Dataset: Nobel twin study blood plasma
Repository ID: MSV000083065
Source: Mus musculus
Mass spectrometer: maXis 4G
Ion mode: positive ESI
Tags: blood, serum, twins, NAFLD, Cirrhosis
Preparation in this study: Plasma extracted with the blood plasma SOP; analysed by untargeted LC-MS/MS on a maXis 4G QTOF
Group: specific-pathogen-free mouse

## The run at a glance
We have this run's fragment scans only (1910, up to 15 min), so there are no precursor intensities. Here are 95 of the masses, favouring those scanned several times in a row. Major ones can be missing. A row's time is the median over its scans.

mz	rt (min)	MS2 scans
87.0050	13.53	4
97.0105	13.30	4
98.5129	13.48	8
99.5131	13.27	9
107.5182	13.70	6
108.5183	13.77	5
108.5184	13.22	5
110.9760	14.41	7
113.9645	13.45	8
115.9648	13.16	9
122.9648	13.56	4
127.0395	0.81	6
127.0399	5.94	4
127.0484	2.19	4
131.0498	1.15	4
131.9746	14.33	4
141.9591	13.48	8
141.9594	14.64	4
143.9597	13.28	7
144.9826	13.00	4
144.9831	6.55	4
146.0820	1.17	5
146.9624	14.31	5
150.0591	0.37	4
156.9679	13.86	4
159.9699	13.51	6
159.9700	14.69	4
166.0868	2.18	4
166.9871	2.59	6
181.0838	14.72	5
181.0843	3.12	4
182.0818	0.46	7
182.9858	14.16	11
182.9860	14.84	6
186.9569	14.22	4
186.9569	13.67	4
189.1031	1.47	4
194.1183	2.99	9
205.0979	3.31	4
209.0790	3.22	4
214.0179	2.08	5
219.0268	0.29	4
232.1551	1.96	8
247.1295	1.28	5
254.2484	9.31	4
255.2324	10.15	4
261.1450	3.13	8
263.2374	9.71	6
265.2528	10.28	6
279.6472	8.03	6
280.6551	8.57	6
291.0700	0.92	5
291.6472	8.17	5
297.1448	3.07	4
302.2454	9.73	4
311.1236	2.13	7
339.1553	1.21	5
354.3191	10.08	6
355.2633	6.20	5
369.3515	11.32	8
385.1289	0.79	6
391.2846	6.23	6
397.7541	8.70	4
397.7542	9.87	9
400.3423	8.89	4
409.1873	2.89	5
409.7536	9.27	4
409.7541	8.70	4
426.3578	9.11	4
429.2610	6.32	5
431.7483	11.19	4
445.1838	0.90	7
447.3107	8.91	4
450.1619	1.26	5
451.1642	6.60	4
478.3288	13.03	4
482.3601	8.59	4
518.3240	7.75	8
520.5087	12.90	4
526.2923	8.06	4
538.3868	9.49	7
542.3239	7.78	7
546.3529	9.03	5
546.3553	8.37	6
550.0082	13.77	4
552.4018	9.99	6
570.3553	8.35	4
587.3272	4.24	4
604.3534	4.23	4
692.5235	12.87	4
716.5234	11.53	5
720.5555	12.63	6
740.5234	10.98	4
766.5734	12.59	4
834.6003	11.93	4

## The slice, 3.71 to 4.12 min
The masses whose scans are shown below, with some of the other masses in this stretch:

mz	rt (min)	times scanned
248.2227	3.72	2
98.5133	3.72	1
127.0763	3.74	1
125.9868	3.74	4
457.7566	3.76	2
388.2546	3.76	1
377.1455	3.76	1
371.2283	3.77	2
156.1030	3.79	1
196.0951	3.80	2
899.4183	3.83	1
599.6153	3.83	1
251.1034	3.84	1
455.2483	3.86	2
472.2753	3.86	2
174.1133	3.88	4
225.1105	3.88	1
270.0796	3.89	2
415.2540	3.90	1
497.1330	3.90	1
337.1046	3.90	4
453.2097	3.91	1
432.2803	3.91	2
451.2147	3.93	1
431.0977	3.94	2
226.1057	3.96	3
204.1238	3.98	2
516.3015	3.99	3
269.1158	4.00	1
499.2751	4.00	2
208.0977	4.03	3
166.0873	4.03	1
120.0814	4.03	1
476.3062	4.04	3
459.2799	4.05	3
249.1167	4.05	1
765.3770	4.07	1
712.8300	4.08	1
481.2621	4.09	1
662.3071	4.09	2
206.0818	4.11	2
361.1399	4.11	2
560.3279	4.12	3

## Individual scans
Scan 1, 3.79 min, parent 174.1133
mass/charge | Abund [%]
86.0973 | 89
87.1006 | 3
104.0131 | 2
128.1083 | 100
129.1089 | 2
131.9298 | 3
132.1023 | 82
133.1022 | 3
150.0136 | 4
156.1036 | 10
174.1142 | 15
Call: [M+H]+ of N-acetyl-l-leucine (C8H15NO3); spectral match. CC(=O)NC(CC(C)C)C(=O)O Isomers are not excluded.
Fragment ions:
  174.1142 = C8H16NO3+ (precursor)
  132.1023 = C6H14NO2+
  128.1083 = C7H14NO+
  86.0973 = C5H12N+

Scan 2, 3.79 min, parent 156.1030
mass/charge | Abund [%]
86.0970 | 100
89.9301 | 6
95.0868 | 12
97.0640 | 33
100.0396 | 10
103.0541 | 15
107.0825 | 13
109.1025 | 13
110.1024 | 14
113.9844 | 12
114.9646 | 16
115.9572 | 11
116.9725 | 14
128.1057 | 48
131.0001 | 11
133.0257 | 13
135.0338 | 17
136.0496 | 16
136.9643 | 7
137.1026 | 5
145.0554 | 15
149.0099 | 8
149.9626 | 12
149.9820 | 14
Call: Fragments with one fitting formula: 100.0396 C4H6NO2+, 86.0970 C5H12N+. Commonly read as 86.0970 (leucine or isoleucine immonium), though other structures fit. No formula scored well. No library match.

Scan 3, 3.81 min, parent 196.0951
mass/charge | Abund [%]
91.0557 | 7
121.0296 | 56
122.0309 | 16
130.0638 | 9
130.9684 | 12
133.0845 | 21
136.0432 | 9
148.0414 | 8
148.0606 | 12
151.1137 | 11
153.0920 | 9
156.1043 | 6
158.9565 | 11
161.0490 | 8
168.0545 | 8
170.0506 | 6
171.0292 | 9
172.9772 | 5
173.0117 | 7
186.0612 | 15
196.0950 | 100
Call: Comes out with scan 1, and the two masses fit one molecule, C8H15NO3, as [M+H]+ there and [M+Na]+ here. The ion is then C8H15NNaO3+.

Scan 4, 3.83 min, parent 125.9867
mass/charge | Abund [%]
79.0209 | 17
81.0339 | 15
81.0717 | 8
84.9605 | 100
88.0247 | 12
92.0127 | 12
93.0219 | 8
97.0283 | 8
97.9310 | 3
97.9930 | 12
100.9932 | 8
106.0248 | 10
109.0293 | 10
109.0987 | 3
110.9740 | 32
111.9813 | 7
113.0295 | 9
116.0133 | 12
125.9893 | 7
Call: Likely inorganic or metal-containing ion. A better scan would help confirm this. (p = 0.78)

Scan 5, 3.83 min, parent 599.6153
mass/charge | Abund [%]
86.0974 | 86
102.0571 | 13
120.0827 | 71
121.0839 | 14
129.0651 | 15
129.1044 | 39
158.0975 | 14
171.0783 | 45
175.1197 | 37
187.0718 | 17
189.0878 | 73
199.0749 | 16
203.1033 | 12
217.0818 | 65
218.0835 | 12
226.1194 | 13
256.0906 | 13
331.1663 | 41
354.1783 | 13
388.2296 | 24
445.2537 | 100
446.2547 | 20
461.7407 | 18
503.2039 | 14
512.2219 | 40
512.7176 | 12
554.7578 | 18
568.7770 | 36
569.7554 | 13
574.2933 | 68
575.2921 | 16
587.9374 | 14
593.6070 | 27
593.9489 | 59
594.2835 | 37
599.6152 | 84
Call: Fragments with one fitting formula: 158.0975 C11H12N+, 86.0974 C5H12N+. Commonly read as 86.0974 (leucine or isoleucine immonium), though other structures fit. No formula scored well. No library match.

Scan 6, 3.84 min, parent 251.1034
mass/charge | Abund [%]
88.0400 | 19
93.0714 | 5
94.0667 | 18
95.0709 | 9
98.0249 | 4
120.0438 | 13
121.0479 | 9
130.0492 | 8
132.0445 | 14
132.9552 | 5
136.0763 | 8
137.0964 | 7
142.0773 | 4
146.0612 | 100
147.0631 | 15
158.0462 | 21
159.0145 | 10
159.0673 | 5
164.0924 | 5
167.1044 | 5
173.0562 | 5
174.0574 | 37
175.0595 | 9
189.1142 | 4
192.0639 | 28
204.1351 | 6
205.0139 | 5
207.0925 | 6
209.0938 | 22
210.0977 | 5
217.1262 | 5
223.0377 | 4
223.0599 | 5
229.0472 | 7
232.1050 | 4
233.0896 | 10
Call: Tentatively 2-acetamido-4-(2-aminophenyl)-4-oxobutanoic acid, CC(=O)NC(CC(=O)c1ccccc1N)C(=O)O (C12H14N2O4, [M+H]+). (p = 0.53).
Candidates for C12H14N2O4 [M+H]+, with the chance of each:
  2-acetamido-4-(2-aminophenyl)-4-oxobutanoic acid, CC(=O)NC(CC(=O)c1ccccc1N)C(=O)O 0.53
  not listed 0.47
Fragment ions:
  209.0938 = C10H13N2O3+
  173.0562 = C6H9N2O4+
  158.0462 = C6H8NO4+
  146.0612 = C9H8NO+
  137.0964 = C9H13O+
  136.0763 = C8H10NO+
  132.0445 = C8H6NO+
  98.0249 = C4H4NO2+
  88.0400 = C3H6NO2+

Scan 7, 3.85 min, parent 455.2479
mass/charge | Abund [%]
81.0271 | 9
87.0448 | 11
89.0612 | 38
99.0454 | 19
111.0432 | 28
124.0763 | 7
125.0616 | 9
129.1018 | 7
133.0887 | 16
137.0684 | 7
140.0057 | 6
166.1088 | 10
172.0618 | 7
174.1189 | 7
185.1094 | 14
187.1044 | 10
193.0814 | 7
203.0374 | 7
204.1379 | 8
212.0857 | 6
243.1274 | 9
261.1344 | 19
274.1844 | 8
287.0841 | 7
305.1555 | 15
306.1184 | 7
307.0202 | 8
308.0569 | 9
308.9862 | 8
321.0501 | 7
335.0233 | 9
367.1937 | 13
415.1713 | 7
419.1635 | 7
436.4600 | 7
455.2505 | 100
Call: Fragments with one fitting formula: 124.0763 C7H10NO+, 87.0448 C4H7O2+. No formula scored well. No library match.

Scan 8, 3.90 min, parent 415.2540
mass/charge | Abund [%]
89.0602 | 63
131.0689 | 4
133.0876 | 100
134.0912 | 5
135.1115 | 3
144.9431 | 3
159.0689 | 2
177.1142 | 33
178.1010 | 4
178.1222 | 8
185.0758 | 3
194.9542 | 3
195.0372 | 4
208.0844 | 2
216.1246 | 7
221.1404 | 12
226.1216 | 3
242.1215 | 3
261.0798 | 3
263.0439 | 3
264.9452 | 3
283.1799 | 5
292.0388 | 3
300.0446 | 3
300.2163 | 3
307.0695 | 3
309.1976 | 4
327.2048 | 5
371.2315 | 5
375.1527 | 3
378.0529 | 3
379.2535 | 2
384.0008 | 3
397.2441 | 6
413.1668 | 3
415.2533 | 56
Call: Ion formula C18H39O10+; adduct and structure open. A better scan would help confirm this. Much of the strong signal is not assigned to this ion.

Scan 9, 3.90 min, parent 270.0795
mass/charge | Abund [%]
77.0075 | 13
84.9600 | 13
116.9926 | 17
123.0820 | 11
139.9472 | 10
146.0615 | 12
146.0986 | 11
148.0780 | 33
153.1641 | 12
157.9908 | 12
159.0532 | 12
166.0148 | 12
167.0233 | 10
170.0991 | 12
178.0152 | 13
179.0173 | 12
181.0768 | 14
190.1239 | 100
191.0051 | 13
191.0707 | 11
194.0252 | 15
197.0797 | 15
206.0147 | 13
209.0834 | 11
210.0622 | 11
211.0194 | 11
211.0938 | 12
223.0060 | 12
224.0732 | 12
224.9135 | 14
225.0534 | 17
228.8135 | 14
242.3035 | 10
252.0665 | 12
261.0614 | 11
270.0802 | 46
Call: Best ion formula, uncertain: C12H16NO4S+. A better scan would help confirm this.

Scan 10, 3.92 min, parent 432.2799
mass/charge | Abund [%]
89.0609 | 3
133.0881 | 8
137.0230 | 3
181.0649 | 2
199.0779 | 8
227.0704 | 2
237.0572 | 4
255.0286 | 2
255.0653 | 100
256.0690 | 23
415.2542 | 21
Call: Ion formula C18H42NO10+; adduct and structure open. A better scan would help confirm this. Much of the strong signal is not assigned to this ion.

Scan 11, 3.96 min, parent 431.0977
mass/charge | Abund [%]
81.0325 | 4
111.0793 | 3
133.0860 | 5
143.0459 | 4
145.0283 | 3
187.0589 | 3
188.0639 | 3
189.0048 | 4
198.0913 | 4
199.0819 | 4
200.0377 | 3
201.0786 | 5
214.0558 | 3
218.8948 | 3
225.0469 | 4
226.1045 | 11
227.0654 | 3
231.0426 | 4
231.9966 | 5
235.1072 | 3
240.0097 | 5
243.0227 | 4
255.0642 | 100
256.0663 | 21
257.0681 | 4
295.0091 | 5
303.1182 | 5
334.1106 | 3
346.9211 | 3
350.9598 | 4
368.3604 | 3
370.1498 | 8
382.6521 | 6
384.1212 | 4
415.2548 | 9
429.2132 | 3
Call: Ion formula C21H19O10+; adduct and structure open. A better scan would help confirm this.

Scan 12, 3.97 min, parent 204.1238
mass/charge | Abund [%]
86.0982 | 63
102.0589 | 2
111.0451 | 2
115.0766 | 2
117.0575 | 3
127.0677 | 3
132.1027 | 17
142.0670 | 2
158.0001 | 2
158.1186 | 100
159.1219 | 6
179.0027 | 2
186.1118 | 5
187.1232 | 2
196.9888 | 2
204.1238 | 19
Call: Ion formula C9H18NO4+; adduct and structure open. A better scan would help confirm this. (p = 0.90).
Fragment ions:
  204.1238 = C9H18NO4+ (precursor)
  158.1186 = C8H16NO2+
  132.1027 = C6H14NO2+

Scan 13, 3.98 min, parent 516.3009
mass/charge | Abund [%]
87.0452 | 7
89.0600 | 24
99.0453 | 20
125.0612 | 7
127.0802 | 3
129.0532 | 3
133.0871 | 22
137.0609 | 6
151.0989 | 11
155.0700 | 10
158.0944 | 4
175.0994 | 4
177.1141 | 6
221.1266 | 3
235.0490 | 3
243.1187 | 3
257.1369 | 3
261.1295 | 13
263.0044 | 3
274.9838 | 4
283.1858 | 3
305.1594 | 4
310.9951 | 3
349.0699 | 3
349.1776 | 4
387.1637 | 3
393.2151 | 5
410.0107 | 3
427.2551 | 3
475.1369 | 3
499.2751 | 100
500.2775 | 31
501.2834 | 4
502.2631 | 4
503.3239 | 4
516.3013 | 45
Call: Best ion formula, uncertain: C26H46NO7S+. A better scan would help confirm this. (p = 0.62).
Candidates for C26H45NO7S [M+H]+, with the chance of each:
  taurohyocholic acid, CC(CCC(=O)NCCS(=O)(=O)O)C1CCC2C3C(O)C(O)C4CC(O)CCC4(C)C3CCC12C 0.10
  CC(CCC(=O)NCCS(=O)(=O)O)C1CCC2C3(O)CCC4CC(O)CCC4(C)C3CC(O)C12C 0.06
  not listed 0.84
Fragment ions:
  516.3013 = C26H46NO7S+ (precursor)
  499.2751 = C26H43O7S+
  305.1594 = C14H25O7+
  261.1295 = C19H17O+
  155.0700 = C8H11O3+
  151.0989 = C9H13NO+•
  137.0609 = C8H9O2+
  125.0612 = C7H9O2+
  99.0453 = C5H7O2+
  87.0452 = C4H7O2+

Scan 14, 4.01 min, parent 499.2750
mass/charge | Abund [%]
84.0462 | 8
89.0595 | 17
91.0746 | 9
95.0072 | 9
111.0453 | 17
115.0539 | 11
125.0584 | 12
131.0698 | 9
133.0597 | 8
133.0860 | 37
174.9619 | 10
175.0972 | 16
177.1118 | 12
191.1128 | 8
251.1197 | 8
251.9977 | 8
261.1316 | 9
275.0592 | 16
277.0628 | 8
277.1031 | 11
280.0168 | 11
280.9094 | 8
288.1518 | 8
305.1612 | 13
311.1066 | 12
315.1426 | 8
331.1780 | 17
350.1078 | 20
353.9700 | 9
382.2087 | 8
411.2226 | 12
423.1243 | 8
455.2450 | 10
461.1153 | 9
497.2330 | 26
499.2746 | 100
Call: Best ion formula, uncertain: C22H43O12+. A better scan would help confirm this.

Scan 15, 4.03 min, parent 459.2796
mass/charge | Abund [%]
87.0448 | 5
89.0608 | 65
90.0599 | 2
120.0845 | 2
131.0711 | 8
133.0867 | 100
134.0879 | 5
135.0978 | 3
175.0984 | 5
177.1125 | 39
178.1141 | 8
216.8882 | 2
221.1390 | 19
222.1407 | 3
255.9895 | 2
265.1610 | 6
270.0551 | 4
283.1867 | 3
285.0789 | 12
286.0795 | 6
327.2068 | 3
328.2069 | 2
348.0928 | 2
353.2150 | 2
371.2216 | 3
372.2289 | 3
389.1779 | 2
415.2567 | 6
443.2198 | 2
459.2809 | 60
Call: [M+H]+ of C20H42O11; probably decaethylene glycol, OCCOCCOCCOCCOCCOCCOCCOCCOCCOCCO or a near isomer. (p = 0.81).
Candidates for C20H42O11 [M+H]+, with the chance of each:
  decaethylene glycol, OCCOCCOCCOCCOCCOCCOCCOCCOCCOCCO 0.42
  not listed 0.58
Fragment ions:
  459.2809 = C20H43O11+ (precursor)
  415.2567 = C18H39O10+
  221.1390 = C10H21O5+
  177.1125 = C8H17O4+
  133.0867 = C6H13O3+
  131.0711 = C6H11O3+
  89.0608 = C4H9O2+
  87.0448 = C4H7O2+

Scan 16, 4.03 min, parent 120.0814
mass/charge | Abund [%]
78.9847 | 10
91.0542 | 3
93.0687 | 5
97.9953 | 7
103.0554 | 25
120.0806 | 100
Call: Ion formula C8H10N+; adduct and structure open. Possibly formed in the source. (p = 0.92).
Fragment ions:
  120.0806 = C8H10N+ (precursor)
  103.0554 = C8H7+
  91.0542 = C7H7+

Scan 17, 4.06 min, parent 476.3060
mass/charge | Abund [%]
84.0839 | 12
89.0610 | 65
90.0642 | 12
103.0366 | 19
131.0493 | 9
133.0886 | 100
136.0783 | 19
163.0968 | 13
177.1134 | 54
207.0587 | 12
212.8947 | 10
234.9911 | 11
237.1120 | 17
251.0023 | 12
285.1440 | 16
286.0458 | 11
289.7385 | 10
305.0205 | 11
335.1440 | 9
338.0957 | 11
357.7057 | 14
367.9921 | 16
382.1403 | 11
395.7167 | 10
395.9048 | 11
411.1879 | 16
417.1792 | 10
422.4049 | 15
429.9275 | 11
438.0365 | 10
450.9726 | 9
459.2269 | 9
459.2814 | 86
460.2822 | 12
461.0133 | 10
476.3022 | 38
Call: Elutes with scan 15, and the two masses fit one molecule, C20H42O11, as [M+H]+ there and [M+NH4]+ here. That would make the ion C20H46NO11+.
Fragment ions:
  459.2814 = C20H43O11+
  177.1134 = C8H17O4+
  163.0968 = C7H15O4+
  131.0493 = C9H7O+
  89.0610 = C4H9O2+

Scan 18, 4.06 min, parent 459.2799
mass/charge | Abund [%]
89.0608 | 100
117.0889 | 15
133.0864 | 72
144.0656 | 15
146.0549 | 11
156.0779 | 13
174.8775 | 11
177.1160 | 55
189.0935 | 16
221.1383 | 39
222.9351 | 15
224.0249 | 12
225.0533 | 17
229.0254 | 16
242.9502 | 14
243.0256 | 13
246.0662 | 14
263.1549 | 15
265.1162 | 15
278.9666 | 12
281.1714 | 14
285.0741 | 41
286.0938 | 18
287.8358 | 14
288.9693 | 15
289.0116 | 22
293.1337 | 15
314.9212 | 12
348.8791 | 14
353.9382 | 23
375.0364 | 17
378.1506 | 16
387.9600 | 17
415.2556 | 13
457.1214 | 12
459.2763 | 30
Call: [M+H]+ of C20H42O11, probably decaethylene glycol, OCCOCCOCCOCCOCCOCCOCCOCCOCCOCCO. Much of the strong signal is not assigned to this ion.

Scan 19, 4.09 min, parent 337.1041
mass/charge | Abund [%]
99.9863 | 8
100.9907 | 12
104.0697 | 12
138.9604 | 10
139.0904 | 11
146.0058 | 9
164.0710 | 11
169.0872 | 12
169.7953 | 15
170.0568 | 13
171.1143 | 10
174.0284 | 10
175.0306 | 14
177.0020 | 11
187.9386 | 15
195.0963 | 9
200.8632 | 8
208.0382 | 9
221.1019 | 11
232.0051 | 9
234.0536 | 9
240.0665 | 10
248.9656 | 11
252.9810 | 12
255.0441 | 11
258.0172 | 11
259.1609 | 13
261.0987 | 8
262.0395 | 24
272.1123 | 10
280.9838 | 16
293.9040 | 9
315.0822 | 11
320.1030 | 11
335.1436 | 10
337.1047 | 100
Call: Fragments with one fitting formula: 170.0568 C6H8N3O3+, 169.0872 C9H13O3+. No formula scored well. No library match.

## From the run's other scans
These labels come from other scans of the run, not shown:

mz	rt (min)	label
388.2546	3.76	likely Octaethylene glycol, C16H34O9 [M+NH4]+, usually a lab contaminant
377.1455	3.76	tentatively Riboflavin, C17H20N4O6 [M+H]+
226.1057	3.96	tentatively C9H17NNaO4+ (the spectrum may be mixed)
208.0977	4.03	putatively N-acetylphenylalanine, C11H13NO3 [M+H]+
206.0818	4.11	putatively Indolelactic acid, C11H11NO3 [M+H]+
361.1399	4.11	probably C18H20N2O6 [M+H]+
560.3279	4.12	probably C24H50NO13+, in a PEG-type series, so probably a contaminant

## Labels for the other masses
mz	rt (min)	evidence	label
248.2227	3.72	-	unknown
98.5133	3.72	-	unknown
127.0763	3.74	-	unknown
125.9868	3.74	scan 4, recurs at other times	probably an inorganic or metal-containing ion (perhaps background, or a peak's tail)
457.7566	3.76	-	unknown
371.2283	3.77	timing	probably [M+H]+ of the molecule that gives 388.2546 (likely Octaethylene glycol), usually a lab contaminant
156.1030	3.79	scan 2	unknown
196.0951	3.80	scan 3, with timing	probably [M+Na]+ of the molecule that gives 174.1133 (putatively N-acetyl-l-leucine or an isomer)
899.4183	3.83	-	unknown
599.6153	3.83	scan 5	unknown
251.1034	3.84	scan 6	tentatively 2-acetamido-4-(2-aminophenyl)-4-oxobutanoic acid, C12H14N2O4 [M+H]+
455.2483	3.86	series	likely an ethoxylated polymer, in a series 44.026 Da apart in neutral mass
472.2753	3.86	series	likely an ethoxylated polymer, in a series 44.026 Da apart in neutral mass
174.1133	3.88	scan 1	putatively N-acetyl-l-leucine or an isomer, C8H15NO3 [M+H]+
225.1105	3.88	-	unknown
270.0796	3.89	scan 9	tentatively C12H16NO4S+
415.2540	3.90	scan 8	probably C18H39O10+ (the spectrum may be mixed), in a PEG-type series, so probably a contaminant
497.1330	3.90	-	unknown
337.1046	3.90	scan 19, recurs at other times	unknown (perhaps background, or a peak's tail)
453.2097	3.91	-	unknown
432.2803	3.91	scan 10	probably C18H42NO10+ (the spectrum may be mixed)
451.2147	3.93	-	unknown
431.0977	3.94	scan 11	probably C21H19O10+
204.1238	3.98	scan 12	probably C9H18NO4+
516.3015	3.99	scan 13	tentatively C26H46NO7S+, in a PEG-type series, so probably a contaminant
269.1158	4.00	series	likely an ethoxylated polymer, in a series 44.026 Da apart in neutral mass
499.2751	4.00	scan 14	tentatively C22H43O12+, in a PEG-type series, so probably a contaminant
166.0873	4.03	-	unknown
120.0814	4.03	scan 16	probably C8H10N+
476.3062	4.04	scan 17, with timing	probably [M+NH4]+ of the molecule that gives 459.2799 (likely decaethylene glycol or an isomer), usually a lab contaminant
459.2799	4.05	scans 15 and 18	likely decaethylene glycol or an isomer, C20H42O11 [M+H]+, usually a lab contaminant
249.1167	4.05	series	likely an ethoxylated polymer, in a series 44.026 Da apart in neutral mass
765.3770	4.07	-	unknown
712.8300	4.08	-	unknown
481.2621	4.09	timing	probably [M+Na]+ of the molecule that gives 459.2799 (likely decaethylene glycol or an isomer), usually a lab contaminant
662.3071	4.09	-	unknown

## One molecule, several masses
- At 3.76 min, 2 masses probably come from one molecule, likely Octaethylene glycol (C16H34O9), usually a lab contaminant: 388.2546 [M+NH4]+ and 371.2283 [M+H]+.
- At 3.88 min, 2 masses probably come from one molecule, putatively N-acetyl-l-leucine or an isomer (C8H15NO3): 174.1133 [M+H]+ and 196.0951 [M+Na]+.
- At 4.05 min, 3 masses probably come from one molecule, likely decaethylene glycol or an isomer (C20H42O11), usually a lab contaminant: 459.2799 [M+H]+, 481.2621 [M+Na]+ and 476.3062 [M+NH4]+.